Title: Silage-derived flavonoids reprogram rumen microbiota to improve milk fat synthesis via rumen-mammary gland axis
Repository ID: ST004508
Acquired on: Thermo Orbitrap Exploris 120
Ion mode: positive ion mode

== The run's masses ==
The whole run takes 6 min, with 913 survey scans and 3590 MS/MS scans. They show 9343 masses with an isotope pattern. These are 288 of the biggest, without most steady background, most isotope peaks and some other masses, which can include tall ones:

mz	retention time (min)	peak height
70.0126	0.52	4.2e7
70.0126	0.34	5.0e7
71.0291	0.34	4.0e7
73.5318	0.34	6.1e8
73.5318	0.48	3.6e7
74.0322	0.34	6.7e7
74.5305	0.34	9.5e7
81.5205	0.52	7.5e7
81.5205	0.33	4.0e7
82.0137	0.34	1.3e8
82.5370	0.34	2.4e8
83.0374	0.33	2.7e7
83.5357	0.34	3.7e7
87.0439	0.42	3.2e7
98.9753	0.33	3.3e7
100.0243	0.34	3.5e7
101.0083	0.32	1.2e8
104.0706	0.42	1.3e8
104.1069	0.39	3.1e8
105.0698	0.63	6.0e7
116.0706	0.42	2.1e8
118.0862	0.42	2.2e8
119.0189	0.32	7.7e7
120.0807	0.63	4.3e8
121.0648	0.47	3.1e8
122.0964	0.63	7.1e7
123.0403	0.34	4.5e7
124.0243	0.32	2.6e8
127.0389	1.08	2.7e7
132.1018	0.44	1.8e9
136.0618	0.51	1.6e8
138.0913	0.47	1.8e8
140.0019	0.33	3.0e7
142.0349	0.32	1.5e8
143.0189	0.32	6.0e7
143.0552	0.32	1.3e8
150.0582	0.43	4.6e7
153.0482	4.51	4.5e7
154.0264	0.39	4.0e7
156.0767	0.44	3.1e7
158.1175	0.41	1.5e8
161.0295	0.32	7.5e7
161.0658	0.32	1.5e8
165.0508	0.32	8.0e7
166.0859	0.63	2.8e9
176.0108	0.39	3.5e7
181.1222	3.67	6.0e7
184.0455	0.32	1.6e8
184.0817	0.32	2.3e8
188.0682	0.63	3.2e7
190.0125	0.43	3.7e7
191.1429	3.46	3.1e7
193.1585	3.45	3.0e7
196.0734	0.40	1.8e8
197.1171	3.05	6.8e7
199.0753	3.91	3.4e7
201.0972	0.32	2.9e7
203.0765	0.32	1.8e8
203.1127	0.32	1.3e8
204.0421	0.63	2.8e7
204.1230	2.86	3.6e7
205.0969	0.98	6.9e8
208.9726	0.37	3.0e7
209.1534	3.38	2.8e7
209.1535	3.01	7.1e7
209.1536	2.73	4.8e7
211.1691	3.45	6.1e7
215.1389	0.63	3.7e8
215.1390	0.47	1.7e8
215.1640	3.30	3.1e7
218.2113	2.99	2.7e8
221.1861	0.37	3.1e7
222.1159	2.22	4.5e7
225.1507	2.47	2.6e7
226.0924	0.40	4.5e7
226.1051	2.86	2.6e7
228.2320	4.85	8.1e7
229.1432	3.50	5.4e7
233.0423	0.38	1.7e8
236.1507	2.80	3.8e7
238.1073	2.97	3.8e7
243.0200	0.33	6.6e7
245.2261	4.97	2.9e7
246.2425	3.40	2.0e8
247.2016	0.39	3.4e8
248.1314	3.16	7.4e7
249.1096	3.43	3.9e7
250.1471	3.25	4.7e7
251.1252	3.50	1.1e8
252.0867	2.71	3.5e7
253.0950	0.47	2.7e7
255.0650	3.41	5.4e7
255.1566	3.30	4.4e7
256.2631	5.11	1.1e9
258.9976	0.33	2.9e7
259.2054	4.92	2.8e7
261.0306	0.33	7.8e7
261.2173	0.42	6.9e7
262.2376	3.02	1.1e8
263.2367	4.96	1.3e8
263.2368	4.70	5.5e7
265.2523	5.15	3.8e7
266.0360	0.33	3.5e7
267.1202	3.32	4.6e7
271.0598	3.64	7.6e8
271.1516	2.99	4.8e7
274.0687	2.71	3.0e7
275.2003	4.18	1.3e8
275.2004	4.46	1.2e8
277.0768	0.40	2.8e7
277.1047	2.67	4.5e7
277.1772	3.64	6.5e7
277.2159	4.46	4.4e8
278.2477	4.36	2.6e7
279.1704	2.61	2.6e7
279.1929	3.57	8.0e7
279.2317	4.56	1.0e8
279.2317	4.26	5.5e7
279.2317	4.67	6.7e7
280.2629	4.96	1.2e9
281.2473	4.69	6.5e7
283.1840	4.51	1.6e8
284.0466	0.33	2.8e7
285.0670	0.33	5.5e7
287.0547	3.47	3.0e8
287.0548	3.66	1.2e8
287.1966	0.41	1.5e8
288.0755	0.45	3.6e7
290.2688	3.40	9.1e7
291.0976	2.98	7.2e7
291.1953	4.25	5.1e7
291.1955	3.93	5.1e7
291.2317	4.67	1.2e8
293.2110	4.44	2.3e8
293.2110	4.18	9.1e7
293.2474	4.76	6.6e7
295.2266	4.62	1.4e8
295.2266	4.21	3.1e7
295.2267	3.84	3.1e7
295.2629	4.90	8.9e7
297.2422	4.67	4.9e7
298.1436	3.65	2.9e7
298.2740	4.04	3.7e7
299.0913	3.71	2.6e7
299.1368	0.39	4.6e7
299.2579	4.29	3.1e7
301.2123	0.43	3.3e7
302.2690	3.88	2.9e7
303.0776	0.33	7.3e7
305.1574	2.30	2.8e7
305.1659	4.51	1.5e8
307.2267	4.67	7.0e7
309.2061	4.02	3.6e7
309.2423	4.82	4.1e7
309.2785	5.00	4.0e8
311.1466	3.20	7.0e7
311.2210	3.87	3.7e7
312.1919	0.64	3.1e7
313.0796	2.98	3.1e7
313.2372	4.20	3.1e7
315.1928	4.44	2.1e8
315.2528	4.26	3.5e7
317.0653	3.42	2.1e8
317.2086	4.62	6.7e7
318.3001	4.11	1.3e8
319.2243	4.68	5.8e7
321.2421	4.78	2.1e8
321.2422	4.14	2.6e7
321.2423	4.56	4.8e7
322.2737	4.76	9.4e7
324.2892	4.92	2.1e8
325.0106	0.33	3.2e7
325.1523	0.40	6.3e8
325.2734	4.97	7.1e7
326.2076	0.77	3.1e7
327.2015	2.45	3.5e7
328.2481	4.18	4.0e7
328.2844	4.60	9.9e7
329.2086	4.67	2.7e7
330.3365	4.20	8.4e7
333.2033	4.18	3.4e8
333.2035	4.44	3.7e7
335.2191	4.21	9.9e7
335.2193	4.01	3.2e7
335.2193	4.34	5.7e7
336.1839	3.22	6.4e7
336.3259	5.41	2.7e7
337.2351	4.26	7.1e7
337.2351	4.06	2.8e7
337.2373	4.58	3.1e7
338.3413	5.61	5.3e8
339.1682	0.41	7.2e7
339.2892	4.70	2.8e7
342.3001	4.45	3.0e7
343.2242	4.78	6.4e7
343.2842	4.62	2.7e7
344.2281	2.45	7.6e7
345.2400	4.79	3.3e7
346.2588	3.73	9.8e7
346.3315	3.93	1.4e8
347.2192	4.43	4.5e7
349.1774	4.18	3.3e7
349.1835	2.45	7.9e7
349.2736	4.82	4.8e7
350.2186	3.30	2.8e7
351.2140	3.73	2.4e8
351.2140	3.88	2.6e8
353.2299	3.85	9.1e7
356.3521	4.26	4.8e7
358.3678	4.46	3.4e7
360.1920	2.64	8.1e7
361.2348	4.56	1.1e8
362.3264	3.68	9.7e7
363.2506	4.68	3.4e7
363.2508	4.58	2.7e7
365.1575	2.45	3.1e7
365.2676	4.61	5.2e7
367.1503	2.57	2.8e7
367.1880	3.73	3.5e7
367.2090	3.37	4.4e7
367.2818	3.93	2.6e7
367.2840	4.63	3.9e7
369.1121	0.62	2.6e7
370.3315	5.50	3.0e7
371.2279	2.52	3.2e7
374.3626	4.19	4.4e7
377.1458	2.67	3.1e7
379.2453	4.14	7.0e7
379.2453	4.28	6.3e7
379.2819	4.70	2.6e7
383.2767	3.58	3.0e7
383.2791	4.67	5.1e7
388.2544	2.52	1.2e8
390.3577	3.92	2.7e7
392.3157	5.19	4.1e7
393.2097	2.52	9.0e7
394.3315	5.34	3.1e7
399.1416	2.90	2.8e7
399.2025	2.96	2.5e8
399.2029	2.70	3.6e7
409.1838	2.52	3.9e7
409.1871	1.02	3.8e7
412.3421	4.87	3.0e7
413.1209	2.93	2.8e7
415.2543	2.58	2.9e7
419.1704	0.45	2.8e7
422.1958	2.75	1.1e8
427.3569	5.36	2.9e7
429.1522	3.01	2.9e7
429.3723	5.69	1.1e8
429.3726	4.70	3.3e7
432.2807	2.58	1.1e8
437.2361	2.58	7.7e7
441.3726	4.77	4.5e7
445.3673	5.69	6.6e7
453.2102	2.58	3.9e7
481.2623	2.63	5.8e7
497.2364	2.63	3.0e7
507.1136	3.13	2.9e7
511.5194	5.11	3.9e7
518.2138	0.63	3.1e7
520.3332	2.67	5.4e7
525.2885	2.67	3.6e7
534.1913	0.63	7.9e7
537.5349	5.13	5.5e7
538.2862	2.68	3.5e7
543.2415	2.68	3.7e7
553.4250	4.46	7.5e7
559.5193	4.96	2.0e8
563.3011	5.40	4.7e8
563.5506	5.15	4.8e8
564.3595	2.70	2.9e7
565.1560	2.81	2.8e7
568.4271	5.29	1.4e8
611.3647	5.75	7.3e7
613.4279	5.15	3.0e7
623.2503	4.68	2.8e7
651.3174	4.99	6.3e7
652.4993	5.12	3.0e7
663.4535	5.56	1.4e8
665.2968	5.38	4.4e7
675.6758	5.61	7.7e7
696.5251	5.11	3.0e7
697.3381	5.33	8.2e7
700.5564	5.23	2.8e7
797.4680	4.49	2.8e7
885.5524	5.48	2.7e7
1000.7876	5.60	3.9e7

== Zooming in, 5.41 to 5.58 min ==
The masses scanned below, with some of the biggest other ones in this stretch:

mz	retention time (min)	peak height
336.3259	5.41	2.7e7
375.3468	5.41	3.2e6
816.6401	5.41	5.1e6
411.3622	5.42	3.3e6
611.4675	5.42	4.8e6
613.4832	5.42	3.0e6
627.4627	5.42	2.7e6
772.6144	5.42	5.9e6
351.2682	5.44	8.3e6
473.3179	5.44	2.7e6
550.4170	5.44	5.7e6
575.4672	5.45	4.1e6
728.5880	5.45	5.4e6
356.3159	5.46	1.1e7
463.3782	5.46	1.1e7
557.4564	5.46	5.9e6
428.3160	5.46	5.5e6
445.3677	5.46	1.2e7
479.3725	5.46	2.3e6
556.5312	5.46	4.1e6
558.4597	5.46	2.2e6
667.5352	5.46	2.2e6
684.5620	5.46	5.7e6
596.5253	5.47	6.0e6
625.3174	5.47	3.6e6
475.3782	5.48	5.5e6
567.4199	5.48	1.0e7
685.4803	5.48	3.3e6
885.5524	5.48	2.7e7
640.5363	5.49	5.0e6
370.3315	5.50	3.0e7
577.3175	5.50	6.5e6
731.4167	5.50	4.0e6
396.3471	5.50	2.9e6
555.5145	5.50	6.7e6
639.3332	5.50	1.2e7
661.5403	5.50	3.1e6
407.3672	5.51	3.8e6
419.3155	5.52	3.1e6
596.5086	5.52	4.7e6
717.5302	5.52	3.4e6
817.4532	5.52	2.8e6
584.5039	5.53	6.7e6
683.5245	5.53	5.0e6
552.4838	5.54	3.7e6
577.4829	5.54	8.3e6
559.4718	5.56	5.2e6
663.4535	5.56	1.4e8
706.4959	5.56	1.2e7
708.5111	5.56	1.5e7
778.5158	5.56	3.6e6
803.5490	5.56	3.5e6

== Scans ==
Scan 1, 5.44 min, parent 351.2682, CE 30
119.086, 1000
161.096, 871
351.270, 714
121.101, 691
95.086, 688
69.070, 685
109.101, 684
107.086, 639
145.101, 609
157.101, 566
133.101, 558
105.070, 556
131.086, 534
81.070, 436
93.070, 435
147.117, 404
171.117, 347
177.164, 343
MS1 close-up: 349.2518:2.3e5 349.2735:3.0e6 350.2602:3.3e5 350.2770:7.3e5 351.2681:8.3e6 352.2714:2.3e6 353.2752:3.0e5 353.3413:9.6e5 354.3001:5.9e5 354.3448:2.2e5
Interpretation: Formula only (level 4): ion C25H35O+; adduct uncertain.
Peak formulas, by exact mass: m/z 351.270 C25H35O+ precursor; m/z 177.164 C13H21+; m/z 171.117 C13H15+; m/z 161.096 C11H13O+; m/z 157.101 C12H13+; m/z 147.117 C11H15+; m/z 145.101 C11H13+; m/z 133.101 C10H13+; m/z 131.086 C10H11+; m/z 121.101 C9H13+; m/z 119.086 C9H11+; m/z 109.101 C8H13+; m/z 107.086 C8H11+; m/z 105.070 C8H9+; m/z 95.086 C7H11+; m/z 93.070 C7H9+; m/z 81.070 C6H9+; m/z 69.070 C5H9+

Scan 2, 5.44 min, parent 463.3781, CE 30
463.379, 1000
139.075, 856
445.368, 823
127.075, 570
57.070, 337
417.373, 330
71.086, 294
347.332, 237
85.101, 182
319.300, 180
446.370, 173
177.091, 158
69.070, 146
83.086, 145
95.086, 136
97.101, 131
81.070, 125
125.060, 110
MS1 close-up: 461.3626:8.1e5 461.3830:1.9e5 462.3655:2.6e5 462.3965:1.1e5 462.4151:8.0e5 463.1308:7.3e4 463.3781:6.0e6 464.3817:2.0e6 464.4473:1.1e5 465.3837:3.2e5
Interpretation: The ion is C29H51O4+.
Peak formulas, by exact mass: m/z 463.379 C29H51O4+ precursor; m/z 445.368 C29H49O3+; m/z 417.373 C28H49O2+; m/z 347.332 C24H43O+; m/z 319.300 C22H39O+; m/z 177.091 C11H13O2+; m/z 139.075 C8H11O2+; m/z 127.075 C7H11O2+; m/z 125.060 C7H9O2+; m/z 97.101 C7H13+; m/z 95.086 C7H11+; m/z 85.101 C6H13+; m/z 83.086 C6H11+; m/z 81.070 C6H9+; m/z 71.086 C5H11+; m/z 69.070 C5H9+; m/z 57.070 C4H9+

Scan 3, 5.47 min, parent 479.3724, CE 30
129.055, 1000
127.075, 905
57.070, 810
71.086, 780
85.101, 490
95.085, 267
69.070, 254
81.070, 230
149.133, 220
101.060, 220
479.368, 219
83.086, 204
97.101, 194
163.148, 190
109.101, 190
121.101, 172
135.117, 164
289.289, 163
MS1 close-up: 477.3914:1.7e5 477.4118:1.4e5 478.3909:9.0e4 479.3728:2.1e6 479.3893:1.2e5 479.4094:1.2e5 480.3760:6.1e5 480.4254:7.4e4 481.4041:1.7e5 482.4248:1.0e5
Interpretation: Tentative composition C29H51O5+. This ion alone may not settle the call.
Peak formulas, by exact mass: m/z 479.368 C29H51O5+ precursor; m/z 289.289 C21H37+; m/z 163.148 C12H19+; m/z 149.133 C11H17+; m/z 135.117 C10H15+; m/z 129.055 C6H9O3+; m/z 127.075 C7H11O2+; m/z 121.101 C9H13+; m/z 109.101 C8H13+; m/z 101.060 C5H9O2+; m/z 97.101 C7H13+; m/z 95.085 C7H11+; m/z 85.101 C6H13+; m/z 83.086 C6H11+; m/z 81.070 C6H9+; m/z 71.086 C5H11+; m/z 69.070 C5H9+; m/z 57.070 C4H9+

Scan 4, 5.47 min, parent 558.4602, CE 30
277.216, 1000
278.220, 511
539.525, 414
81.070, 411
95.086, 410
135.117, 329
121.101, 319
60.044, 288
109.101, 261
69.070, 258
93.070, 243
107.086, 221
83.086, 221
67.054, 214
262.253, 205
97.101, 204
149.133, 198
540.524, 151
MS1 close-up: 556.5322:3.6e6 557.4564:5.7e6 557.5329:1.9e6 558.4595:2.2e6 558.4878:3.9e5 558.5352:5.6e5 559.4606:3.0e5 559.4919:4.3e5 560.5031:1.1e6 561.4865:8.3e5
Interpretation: The ion is C36H61O4+. What was isolated is the M+1 isotope of that ion.

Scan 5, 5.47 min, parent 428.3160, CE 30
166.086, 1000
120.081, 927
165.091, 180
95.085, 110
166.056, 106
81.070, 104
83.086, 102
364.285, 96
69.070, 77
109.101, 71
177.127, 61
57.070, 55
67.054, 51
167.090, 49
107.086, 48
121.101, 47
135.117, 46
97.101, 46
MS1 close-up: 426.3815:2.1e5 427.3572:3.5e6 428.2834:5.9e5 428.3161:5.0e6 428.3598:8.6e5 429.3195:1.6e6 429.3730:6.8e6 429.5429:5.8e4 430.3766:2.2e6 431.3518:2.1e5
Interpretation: Ion C27H42NO3+, likely [M+H]+ of C27H41NO3; structure open. Likely class: Carboxylic acids and derivatives.
Peak formulas, by exact mass: m/z 364.285 C22H38NO3+; m/z 177.127 C12H17O+; m/z 166.086 C9H12NO2+; m/z 165.091 C10H13O2+; m/z 135.117 C10H15+; m/z 121.101 C9H13+; m/z 120.081 C8H10N+; m/z 109.101 C8H13+; m/z 107.086 C8H11+; m/z 97.101 C7H13+; m/z 95.085 C7H11+; m/z 83.086 C6H11+; m/z 81.070 C6H9+; m/z 69.070 C5H9+; m/z 67.054 C5H7+; m/z 57.070 C4H9+

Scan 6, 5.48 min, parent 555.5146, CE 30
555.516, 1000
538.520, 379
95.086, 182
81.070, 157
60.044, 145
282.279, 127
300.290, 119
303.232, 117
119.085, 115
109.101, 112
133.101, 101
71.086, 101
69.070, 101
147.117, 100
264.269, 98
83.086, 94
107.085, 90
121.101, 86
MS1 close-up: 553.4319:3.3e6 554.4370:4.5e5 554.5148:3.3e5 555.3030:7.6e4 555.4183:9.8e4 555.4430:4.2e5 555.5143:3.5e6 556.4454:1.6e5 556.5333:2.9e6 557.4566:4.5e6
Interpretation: Fragments with one fitting formula: 147.117 C11H15+, 133.101 C10H13+, 121.101 C9H13+, 119.085 C9H11+, 109.101 C8H13+, 107.085 C8H11+, 95.086 C7H11+, 83.086 C6H11+, 81.070 C6H9+, 71.086 C5H11+, 69.070 C5H9+, 60.044 C2H6NO+. No formula scored well. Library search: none.

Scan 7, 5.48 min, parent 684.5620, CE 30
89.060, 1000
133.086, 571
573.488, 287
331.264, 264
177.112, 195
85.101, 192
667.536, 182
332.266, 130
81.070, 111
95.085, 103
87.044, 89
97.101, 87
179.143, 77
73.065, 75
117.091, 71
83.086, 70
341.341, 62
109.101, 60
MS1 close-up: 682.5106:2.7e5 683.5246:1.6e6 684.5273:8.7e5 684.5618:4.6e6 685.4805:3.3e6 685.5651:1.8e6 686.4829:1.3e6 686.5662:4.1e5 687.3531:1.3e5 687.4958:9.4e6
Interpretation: Tentatively CCCCCCCCCCCCCCCCCCOCCOCCOCCOCCOCCOCCOCCOCCOCCO or a related isomer (C36H74O10, [M+NH4]+).
Peak formulas, by exact mass: m/z 667.536 C36H75O10+; m/z 341.341 C22H45O2+; m/z 331.264 C22H35O2+; m/z 179.143 C12H19O+; m/z 117.091 C6H13O2+; m/z 109.101 C8H13+; m/z 97.101 C7H13+; m/z 95.085 C7H11+; m/z 87.044 C4H7O2+; m/z 85.101 C6H13+; m/z 83.086 C6H11+; m/z 81.070 C6H9+; m/z 73.065 C4H9O+
Possible structures for C36H74O10 [M+NH4]+ (probability): CCCCCCCCCCCCCCCCCCOCCOCCOCCOCCOCCOCCOCCOCCOCCO (37%); other (63%)

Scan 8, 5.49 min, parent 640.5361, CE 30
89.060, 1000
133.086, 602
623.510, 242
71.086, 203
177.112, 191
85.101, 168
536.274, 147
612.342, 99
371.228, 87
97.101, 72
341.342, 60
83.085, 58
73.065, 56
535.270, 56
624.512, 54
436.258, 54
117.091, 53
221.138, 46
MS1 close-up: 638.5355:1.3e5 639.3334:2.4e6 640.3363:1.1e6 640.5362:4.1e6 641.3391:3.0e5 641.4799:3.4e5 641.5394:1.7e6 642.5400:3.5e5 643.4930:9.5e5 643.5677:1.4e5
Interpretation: Tentatively CCCCCCCCCCCCCCCCCCOCCOCCOCCOCCOCCOCCOCCOCCO or a related isomer (C34H70O9, [M+NH4]+). Likely class: Organooxygen compounds.
Peak formulas, by exact mass: m/z 623.510 C34H71O9+; m/z 371.228 C16H35O9+; m/z 341.342 C22H45O2+; m/z 117.091 C6H13O2+; m/z 97.101 C7H13+; m/z 85.101 C6H13+; m/z 83.085 C6H11+; m/z 73.065 C4H9O+; m/z 71.086 C5H11+

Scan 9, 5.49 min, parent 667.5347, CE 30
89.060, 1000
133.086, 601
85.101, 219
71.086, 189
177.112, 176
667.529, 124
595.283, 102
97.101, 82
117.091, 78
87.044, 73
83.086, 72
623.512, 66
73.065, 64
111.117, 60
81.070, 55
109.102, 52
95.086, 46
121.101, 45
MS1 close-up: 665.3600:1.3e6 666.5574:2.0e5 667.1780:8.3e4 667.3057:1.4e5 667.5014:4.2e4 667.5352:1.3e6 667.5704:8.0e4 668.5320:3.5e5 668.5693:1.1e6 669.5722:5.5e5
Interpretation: Elutes with scan 7, and together they fit one molecule, C36H74O10, as [M+NH4]+ there and [M+H]+ here. So this ion is probably C36H75O10+.
Peak formulas, by exact mass: m/z 667.529 C36H75O10+ precursor; m/z 121.101 C9H13+; m/z 117.091 C6H13O2+; m/z 111.117 C8H15+; m/z 109.102 C8H13+; m/z 97.101 C7H13+; m/z 95.086 C7H11+; m/z 87.044 C4H7O2+; m/z 85.101 C6H13+; m/z 83.086 C6H11+; m/z 81.070 C6H9+; m/z 73.065 C4H9O+; m/z 71.086 C5H11+

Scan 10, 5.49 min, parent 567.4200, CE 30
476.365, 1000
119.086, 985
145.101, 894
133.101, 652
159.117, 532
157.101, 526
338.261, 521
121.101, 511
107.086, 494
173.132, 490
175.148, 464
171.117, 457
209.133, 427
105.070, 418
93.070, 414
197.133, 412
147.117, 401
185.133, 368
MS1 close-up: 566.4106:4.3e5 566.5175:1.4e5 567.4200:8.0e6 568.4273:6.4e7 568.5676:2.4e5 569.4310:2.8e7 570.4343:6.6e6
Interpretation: C40H55O2+ fits the precursor's mass; [M+H]+ of C40H54O2. Structure not assigned.
Peak formulas, by exact mass: m/z 476.365 C33H48O2+•; m/z 338.261 C24H34O+•; m/z 209.133 C16H17+; m/z 197.133 C15H17+; m/z 185.133 C14H17+; m/z 175.148 C13H19+; m/z 173.132 C13H17+; m/z 171.117 C13H15+; m/z 159.117 C12H15+; m/z 157.101 C12H13+; m/z 147.117 C11H15+; m/z 145.101 C11H13+; m/z 133.101 C10H13+; m/z 121.101 C9H13+; m/z 119.086 C9H11+; m/z 107.086 C8H11+; m/z 105.070 C8H9+; m/z 93.070 C7H9+

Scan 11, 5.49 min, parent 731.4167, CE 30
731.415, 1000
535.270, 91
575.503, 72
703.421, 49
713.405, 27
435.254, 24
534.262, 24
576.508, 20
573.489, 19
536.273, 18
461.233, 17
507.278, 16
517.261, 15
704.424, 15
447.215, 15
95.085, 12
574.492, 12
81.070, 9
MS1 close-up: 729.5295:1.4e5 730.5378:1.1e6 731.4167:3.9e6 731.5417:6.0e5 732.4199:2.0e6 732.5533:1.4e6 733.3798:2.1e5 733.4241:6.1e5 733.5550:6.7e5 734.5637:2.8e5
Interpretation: Losses from the precursor: CO to 703.421. Fragments with one fitting formula: 95.085 C7H11+, 81.070 C6H9+. No formula scored well. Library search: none.

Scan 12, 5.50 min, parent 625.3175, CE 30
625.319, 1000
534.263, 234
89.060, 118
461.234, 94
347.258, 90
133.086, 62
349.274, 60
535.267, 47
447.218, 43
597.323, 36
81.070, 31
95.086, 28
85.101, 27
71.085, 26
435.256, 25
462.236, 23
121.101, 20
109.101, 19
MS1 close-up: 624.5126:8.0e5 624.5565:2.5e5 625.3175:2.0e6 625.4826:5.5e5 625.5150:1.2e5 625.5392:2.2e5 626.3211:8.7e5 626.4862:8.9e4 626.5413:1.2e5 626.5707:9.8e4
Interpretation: Losses from the precursor: CO to 597.323. Fragments with one fitting formula: 133.086 C6H13O3+, 121.101 C9H13+, 109.101 C8H13+, 95.086 C7H11+, 89.060 C4H9O2+, 85.101 C6H13+, 81.070 C6H9+, 71.085 C5H11+. Candidate ion formulas, none certain: C27H49N2O14+ 0.37. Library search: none.

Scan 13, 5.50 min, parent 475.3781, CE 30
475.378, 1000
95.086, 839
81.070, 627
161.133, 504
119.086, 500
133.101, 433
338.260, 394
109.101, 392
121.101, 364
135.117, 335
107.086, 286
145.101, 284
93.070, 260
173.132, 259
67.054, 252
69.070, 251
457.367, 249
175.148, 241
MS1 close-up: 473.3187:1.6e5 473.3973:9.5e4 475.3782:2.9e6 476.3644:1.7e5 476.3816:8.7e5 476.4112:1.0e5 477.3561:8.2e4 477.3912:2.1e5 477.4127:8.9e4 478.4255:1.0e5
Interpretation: Level 3: related to the [M+H-H2O]+ ion of Panaxatriol, CC1(C)CCCC(C)(C2CCC3(C)C2C(O)CC2C4(C)CCC(O)C(C)(C)C4C(O)CC23C)O1, with +O (+15.9949 Da). Ion formula C30H51O4+. Probably an extra oxygen (hydroxylated or oxidized form); the site is not known. The formula is firmer than the structure.
Peak formulas, by exact mass: m/z 475.378 C30H51O4+ precursor; m/z 457.367 C30H49O3+; m/z 175.148 C13H19+; m/z 173.132 C13H17+; m/z 161.133 C12H17+; m/z 145.101 C11H13+; m/z 135.117 C10H15+; m/z 133.101 C10H13+; m/z 121.101 C9H13+; m/z 119.086 C9H11+; m/z 109.101 C8H13+; m/z 107.086 C8H11+; m/z 95.086 C7H11+; m/z 93.070 C7H9+; m/z 81.070 C6H9+; m/z 69.070 C5H9+; m/z 67.054 C5H7+

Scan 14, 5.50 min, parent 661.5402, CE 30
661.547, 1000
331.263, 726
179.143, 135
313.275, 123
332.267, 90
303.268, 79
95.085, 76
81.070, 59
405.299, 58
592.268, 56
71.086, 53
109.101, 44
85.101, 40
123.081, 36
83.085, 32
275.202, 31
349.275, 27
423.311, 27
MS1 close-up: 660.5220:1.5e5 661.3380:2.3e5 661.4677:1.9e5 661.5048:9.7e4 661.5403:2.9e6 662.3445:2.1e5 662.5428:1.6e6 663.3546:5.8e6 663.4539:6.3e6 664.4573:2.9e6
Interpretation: Candidate ion formulas, none certain: C41H73O6+ 0.86. The first would be C41H72O6 as [M+H]+. Assuming C41H73O6+: peaks explained: 405.299 C25H41O4+, 331.263 C22H35O2+, 313.275 C19H37O3+, 303.268 C21H35O+, 179.143 C12H19O+, 123.081 C8H11O+, 109.101 C8H13+, 95.085 C7H11+, 85.101 C6H13+, 83.085 C6H11+, 81.070 C6H9+, 71.086 C5H11+. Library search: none.

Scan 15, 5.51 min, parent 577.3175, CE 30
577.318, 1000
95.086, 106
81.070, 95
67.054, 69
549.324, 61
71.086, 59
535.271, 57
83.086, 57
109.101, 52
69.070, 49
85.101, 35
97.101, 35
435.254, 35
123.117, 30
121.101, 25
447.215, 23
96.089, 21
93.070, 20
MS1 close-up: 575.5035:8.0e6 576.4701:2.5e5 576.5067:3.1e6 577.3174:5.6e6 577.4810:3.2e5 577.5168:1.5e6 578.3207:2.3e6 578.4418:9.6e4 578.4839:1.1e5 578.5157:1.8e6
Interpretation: Losses from the precursor: CO to 549.324, C3H6 to 535.271. Fragments with one fitting formula: 123.117 C9H15+, 121.101 C9H13+, 109.101 C8H13+, 97.101 C7H13+, 95.086 C7H11+, 93.070 C7H9+, 85.101 C6H13+, 83.086 C6H11+, 81.070 C6H9+, 71.086 C5H11+, 69.070 C5H9+, 67.054 C5H7+. Candidate ion formulas, none certain: C35H45O7+ 0.18. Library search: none.

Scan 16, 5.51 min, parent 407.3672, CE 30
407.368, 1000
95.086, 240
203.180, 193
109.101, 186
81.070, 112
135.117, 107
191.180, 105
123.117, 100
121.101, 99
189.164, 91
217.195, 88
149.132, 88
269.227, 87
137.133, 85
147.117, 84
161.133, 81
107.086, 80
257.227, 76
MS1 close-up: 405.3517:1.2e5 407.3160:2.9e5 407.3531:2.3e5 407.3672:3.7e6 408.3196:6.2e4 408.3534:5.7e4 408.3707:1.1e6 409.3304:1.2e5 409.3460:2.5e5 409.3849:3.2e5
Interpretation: The ion is C30H47+.
Peak formulas, by exact mass: m/z 407.368 C30H47+ precursor; m/z 269.227 C20H29+; m/z 257.227 C19H29+; m/z 217.195 C16H25+; m/z 203.180 C15H23+; m/z 191.180 C14H23+; m/z 189.164 C14H21+; m/z 161.133 C12H17+; m/z 149.132 C11H17+; m/z 147.117 C11H15+; m/z 137.133 C10H17+; m/z 135.117 C10H15+; m/z 123.117 C9H15+; m/z 121.101 C9H13+; m/z 109.101 C8H13+; m/z 107.086 C8H11+; m/z 95.086 C7H11+; m/z 81.070 C6H9+

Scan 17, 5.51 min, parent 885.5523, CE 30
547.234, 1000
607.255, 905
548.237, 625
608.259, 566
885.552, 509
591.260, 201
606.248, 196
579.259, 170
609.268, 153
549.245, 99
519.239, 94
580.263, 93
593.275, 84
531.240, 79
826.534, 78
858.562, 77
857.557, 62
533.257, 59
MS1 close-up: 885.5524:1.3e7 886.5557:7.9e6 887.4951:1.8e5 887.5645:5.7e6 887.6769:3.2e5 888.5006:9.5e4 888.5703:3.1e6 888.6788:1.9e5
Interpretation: Ion C55H73N4O6+, likely [M+H]+ of C55H72N4O6; structure open. Likely class: Tetrapyrroles and derivatives.
Peak formulas, by exact mass: m/z 885.552 C55H73N4O6+ precursor; m/z 857.557 C54H73N4O5+; m/z 607.255 C35H35N4O6+; m/z 606.248 C35H34N4O6+•; m/z 593.275 C35H37N4O5+; m/z 591.260 C35H35N4O5+; m/z 579.259 C34H35N4O5+; m/z 547.234 C33H31N4O4+; m/z 531.240 C33H31N4O3+; m/z 519.239 C32H31N4O3+

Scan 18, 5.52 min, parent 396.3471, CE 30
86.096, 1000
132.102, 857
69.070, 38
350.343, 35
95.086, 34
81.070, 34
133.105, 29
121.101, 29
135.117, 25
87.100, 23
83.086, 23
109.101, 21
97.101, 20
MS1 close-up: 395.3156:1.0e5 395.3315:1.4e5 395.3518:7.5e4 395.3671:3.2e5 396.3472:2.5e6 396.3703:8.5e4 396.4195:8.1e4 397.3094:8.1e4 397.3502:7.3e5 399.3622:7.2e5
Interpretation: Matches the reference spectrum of FA 18:1 amide of leucine: C24H45NO3, ion [M+H]+. Compound class: N-acyl amide.
Peak formulas, by exact mass: m/z 135.117 C10H15+; m/z 132.102 C6H14NO2+; m/z 121.101 C9H13+; m/z 109.101 C8H13+; m/z 97.101 C7H13+; m/z 95.086 C7H11+; m/z 86.096 C5H12N+; m/z 83.086 C6H11+; m/z 81.070 C6H9+

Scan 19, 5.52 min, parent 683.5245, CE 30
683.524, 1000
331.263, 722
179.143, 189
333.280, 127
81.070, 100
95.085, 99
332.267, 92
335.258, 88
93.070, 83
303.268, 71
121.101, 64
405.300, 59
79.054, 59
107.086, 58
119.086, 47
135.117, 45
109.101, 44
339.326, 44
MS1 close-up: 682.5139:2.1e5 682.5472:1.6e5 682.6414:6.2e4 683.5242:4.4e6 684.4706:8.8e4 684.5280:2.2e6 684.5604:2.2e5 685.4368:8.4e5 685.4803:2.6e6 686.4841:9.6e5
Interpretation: Level 4: C43H71O6+.
Peak formulas, by exact mass: m/z 683.524 C43H71O6+ precursor; m/z 405.300 C25H41O4+; m/z 339.326 C22H43O2+; m/z 335.258 C21H35O3+; m/z 333.280 C22H37O2+; m/z 331.263 C22H35O2+; m/z 303.268 C21H35O+; m/z 179.143 C12H19O+; m/z 135.117 C10H15+; m/z 121.101 C9H13+; m/z 119.086 C9H11+; m/z 109.101 C8H13+; m/z 107.086 C8H11+; m/z 95.085 C7H11+; m/z 93.070 C7H9+; m/z 81.070 C6H9+; m/z 79.054 C6H7+

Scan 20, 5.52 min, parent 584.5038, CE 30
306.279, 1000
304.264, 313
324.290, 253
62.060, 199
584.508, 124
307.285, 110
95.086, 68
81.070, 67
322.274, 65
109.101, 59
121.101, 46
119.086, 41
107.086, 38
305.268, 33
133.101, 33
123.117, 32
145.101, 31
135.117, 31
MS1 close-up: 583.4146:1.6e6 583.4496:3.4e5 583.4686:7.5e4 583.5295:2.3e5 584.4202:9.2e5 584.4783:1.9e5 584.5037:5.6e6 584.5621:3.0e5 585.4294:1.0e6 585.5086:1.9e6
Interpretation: Ion C38H66NO3+, likely [M+H]+ of C38H65NO3; structure open.
Peak formulas, by exact mass: m/z 584.508 C38H66NO3+ precursor; m/z 324.290 C20H38NO2+; m/z 322.274 C20H36NO2+; m/z 306.279 C20H36NO+; m/z 304.264 C20H34NO+; m/z 121.101 C9H13+; m/z 119.086 C9H11+; m/z 109.101 C8H13+; m/z 95.086 C7H11+; m/z 81.070 C6H9+; m/z 62.060 C2H8NO+
Possible structures for C38H65NO3 [M+H]+ (probability): CCC=CCC=CCC=CCCCCCCCC(=O)OCCNC(=O)CCCCCCCC=CCC=CCCCCC (in silico) (10%); CCC=CCC=CCC=CCCCCCCCC(=O)N(CCO)C(=O)CCCCCCCC=CCC=CCCCCC (in silico) (5%); other (85%)

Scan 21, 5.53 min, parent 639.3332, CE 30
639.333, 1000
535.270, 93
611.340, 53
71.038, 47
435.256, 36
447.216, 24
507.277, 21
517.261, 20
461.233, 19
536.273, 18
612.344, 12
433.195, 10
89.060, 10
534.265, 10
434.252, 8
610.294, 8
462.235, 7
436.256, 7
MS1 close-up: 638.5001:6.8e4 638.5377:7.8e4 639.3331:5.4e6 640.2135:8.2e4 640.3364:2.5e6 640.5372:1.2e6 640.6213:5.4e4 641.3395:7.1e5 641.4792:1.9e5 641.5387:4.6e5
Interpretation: Losses from the precursor: CO to 611.340. Fragments with one fitting formula: 89.060 C4H9O2+. No formula scored well. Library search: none.

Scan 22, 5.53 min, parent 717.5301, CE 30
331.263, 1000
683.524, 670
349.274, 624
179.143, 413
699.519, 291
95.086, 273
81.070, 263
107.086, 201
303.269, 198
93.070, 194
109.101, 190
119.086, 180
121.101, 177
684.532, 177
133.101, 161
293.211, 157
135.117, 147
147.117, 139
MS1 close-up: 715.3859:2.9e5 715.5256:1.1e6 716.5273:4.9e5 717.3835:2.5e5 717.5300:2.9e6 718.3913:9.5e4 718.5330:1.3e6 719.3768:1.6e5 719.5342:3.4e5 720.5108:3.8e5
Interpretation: Best formula C43H72O8 as [M+H]+; not identified further.
Peak formulas, by exact mass: m/z 699.519 C43H71O7+; m/z 349.274 C22H37O3+; m/z 331.263 C22H35O2+; m/z 303.269 C21H35O+; m/z 293.211 C18H29O3+; m/z 179.143 C12H19O+; m/z 147.117 C11H15+; m/z 135.117 C10H15+; m/z 133.101 C10H13+; m/z 121.101 C9H13+; m/z 119.086 C9H11+; m/z 109.101 C8H13+; m/z 107.086 C8H11+; m/z 95.086 C7H11+; m/z 93.070 C7H9+; m/z 81.070 C6H9+

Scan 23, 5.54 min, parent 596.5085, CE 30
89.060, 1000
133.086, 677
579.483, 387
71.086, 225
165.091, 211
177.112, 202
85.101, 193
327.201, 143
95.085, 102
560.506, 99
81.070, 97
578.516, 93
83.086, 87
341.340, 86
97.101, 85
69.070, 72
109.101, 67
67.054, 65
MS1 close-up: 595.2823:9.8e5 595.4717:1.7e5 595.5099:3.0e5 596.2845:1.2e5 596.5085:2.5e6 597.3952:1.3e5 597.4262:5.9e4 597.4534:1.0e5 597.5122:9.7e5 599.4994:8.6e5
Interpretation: Tentatively CCCCCCCCCCCCCCCCCCOCCOCCOCCOCCOCCOCCOCCO or a related isomer (C32H66O8, [M+NH4]+).
Peak formulas, by exact mass: m/z 579.483 C32H67O8+; m/z 327.201 C14H31O8+; m/z 165.091 C10H13O2+; m/z 109.101 C8H13+; m/z 97.101 C7H13+; m/z 95.085 C7H11+; m/z 85.101 C6H13+; m/z 83.086 C6H11+; m/z 81.070 C6H9+; m/z 71.086 C5H11+; m/z 69.070 C5H9+; m/z 67.054 C5H7+

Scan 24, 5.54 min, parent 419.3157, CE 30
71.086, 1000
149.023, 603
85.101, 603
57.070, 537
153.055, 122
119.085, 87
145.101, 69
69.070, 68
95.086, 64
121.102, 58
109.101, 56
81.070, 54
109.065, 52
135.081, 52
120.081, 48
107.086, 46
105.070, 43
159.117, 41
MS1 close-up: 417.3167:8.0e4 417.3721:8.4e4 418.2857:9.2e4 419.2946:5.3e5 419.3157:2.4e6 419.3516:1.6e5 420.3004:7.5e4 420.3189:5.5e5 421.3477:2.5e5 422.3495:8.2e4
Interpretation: The ion is C26H43O4+. Likely class: Benzene and substituted derivatives.
Peak formulas, by exact mass: m/z 159.117 C12H15+; m/z 153.055 C8H9O3+; m/z 149.023 C8H5O3+; m/z 145.101 C11H13+; m/z 135.081 C9H11O+; m/z 121.102 C9H13+; m/z 119.085 C9H11+; m/z 109.101 C8H13+; m/z 109.065 C7H9O+; m/z 107.086 C8H11+; m/z 105.070 C8H9+; m/z 95.086 C7H11+; m/z 85.101 C6H13+; m/z 81.070 C6H9+; m/z 71.086 C5H11+; m/z 69.070 C5H9+; m/z 57.070 C4H9+

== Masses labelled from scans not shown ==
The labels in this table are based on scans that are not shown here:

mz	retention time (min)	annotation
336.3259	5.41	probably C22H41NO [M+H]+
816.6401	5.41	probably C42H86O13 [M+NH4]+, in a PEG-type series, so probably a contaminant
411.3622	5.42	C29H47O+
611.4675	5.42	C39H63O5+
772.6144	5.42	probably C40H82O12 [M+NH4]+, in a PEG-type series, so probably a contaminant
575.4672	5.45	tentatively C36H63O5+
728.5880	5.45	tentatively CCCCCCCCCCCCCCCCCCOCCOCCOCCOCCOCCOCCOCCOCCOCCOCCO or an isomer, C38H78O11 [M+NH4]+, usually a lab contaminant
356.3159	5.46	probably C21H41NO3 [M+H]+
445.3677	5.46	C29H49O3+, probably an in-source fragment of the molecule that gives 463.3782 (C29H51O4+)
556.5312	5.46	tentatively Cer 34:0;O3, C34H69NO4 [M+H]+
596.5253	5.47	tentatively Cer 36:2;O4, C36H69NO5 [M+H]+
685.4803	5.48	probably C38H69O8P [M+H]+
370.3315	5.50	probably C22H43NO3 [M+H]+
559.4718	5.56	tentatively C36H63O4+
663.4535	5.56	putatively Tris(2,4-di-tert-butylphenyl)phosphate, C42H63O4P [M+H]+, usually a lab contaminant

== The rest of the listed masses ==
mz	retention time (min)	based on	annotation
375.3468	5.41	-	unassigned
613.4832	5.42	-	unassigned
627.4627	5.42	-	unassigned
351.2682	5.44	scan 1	C25H35O+
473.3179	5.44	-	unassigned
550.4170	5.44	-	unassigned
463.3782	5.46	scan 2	C29H51O4+
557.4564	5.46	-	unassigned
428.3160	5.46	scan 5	probably C27H41NO3 [M+H]+
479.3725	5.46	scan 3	tentatively C29H51O5+
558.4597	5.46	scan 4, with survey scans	probably an isotope peak of 557.4564
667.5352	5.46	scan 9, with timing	probably [M+H]+ of the molecule that gives 684.5620 (C36H74O10), usually a lab contaminant
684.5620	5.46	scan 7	tentatively CCCCCCCCCCCCCCCCCCOCCOCCOCCOCCOCCOCCOCCOCCOCCO or an isomer, C36H74O10 [M+NH4]+, usually a lab contaminant
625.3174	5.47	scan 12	unassigned
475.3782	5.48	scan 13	C30H51O4+
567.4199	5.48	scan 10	probably C40H54O2 [M+H]+
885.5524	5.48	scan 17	probably C55H72N4O6 [M+H]+
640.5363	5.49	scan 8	tentatively CCCCCCCCCCCCCCCCCCOCCOCCOCCOCCOCCOCCOCCOCCO or an isomer, C34H70O9 [M+NH4]+, usually a lab contaminant
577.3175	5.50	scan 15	unassigned
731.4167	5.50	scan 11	unassigned
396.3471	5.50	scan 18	putatively FA 18:1 amide of leucine, C24H45NO3 [M+H]+
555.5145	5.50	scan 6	unassigned
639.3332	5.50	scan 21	unassigned
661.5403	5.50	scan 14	unassigned
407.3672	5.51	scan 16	C30H47+
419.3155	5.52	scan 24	C26H43O4+
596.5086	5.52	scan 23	tentatively CCCCCCCCCCCCCCCCCCOCCOCCOCCOCCOCCOCCOCCO or an isomer, C32H66O8 [M+NH4]+, usually a lab contaminant
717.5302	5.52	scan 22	probably C43H72O8 [M+H]+
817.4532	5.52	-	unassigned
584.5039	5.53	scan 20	probably C38H65NO3 [M+H]+
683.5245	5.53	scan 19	C43H71O6+
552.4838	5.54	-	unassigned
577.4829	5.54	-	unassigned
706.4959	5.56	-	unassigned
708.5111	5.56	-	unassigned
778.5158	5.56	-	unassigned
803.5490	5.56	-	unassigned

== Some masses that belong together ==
- At 5.46 min, 2 masses probably come from one molecule, tentatively CCCCCCCCCCCCCCCCCCOCCOCCOCCOCCOCCOCCOCCOCCOCCO or an isomer (C36H74O10), usually a lab contaminant: 684.5620 [M+NH4]+ and 667.5352 [M+H]+.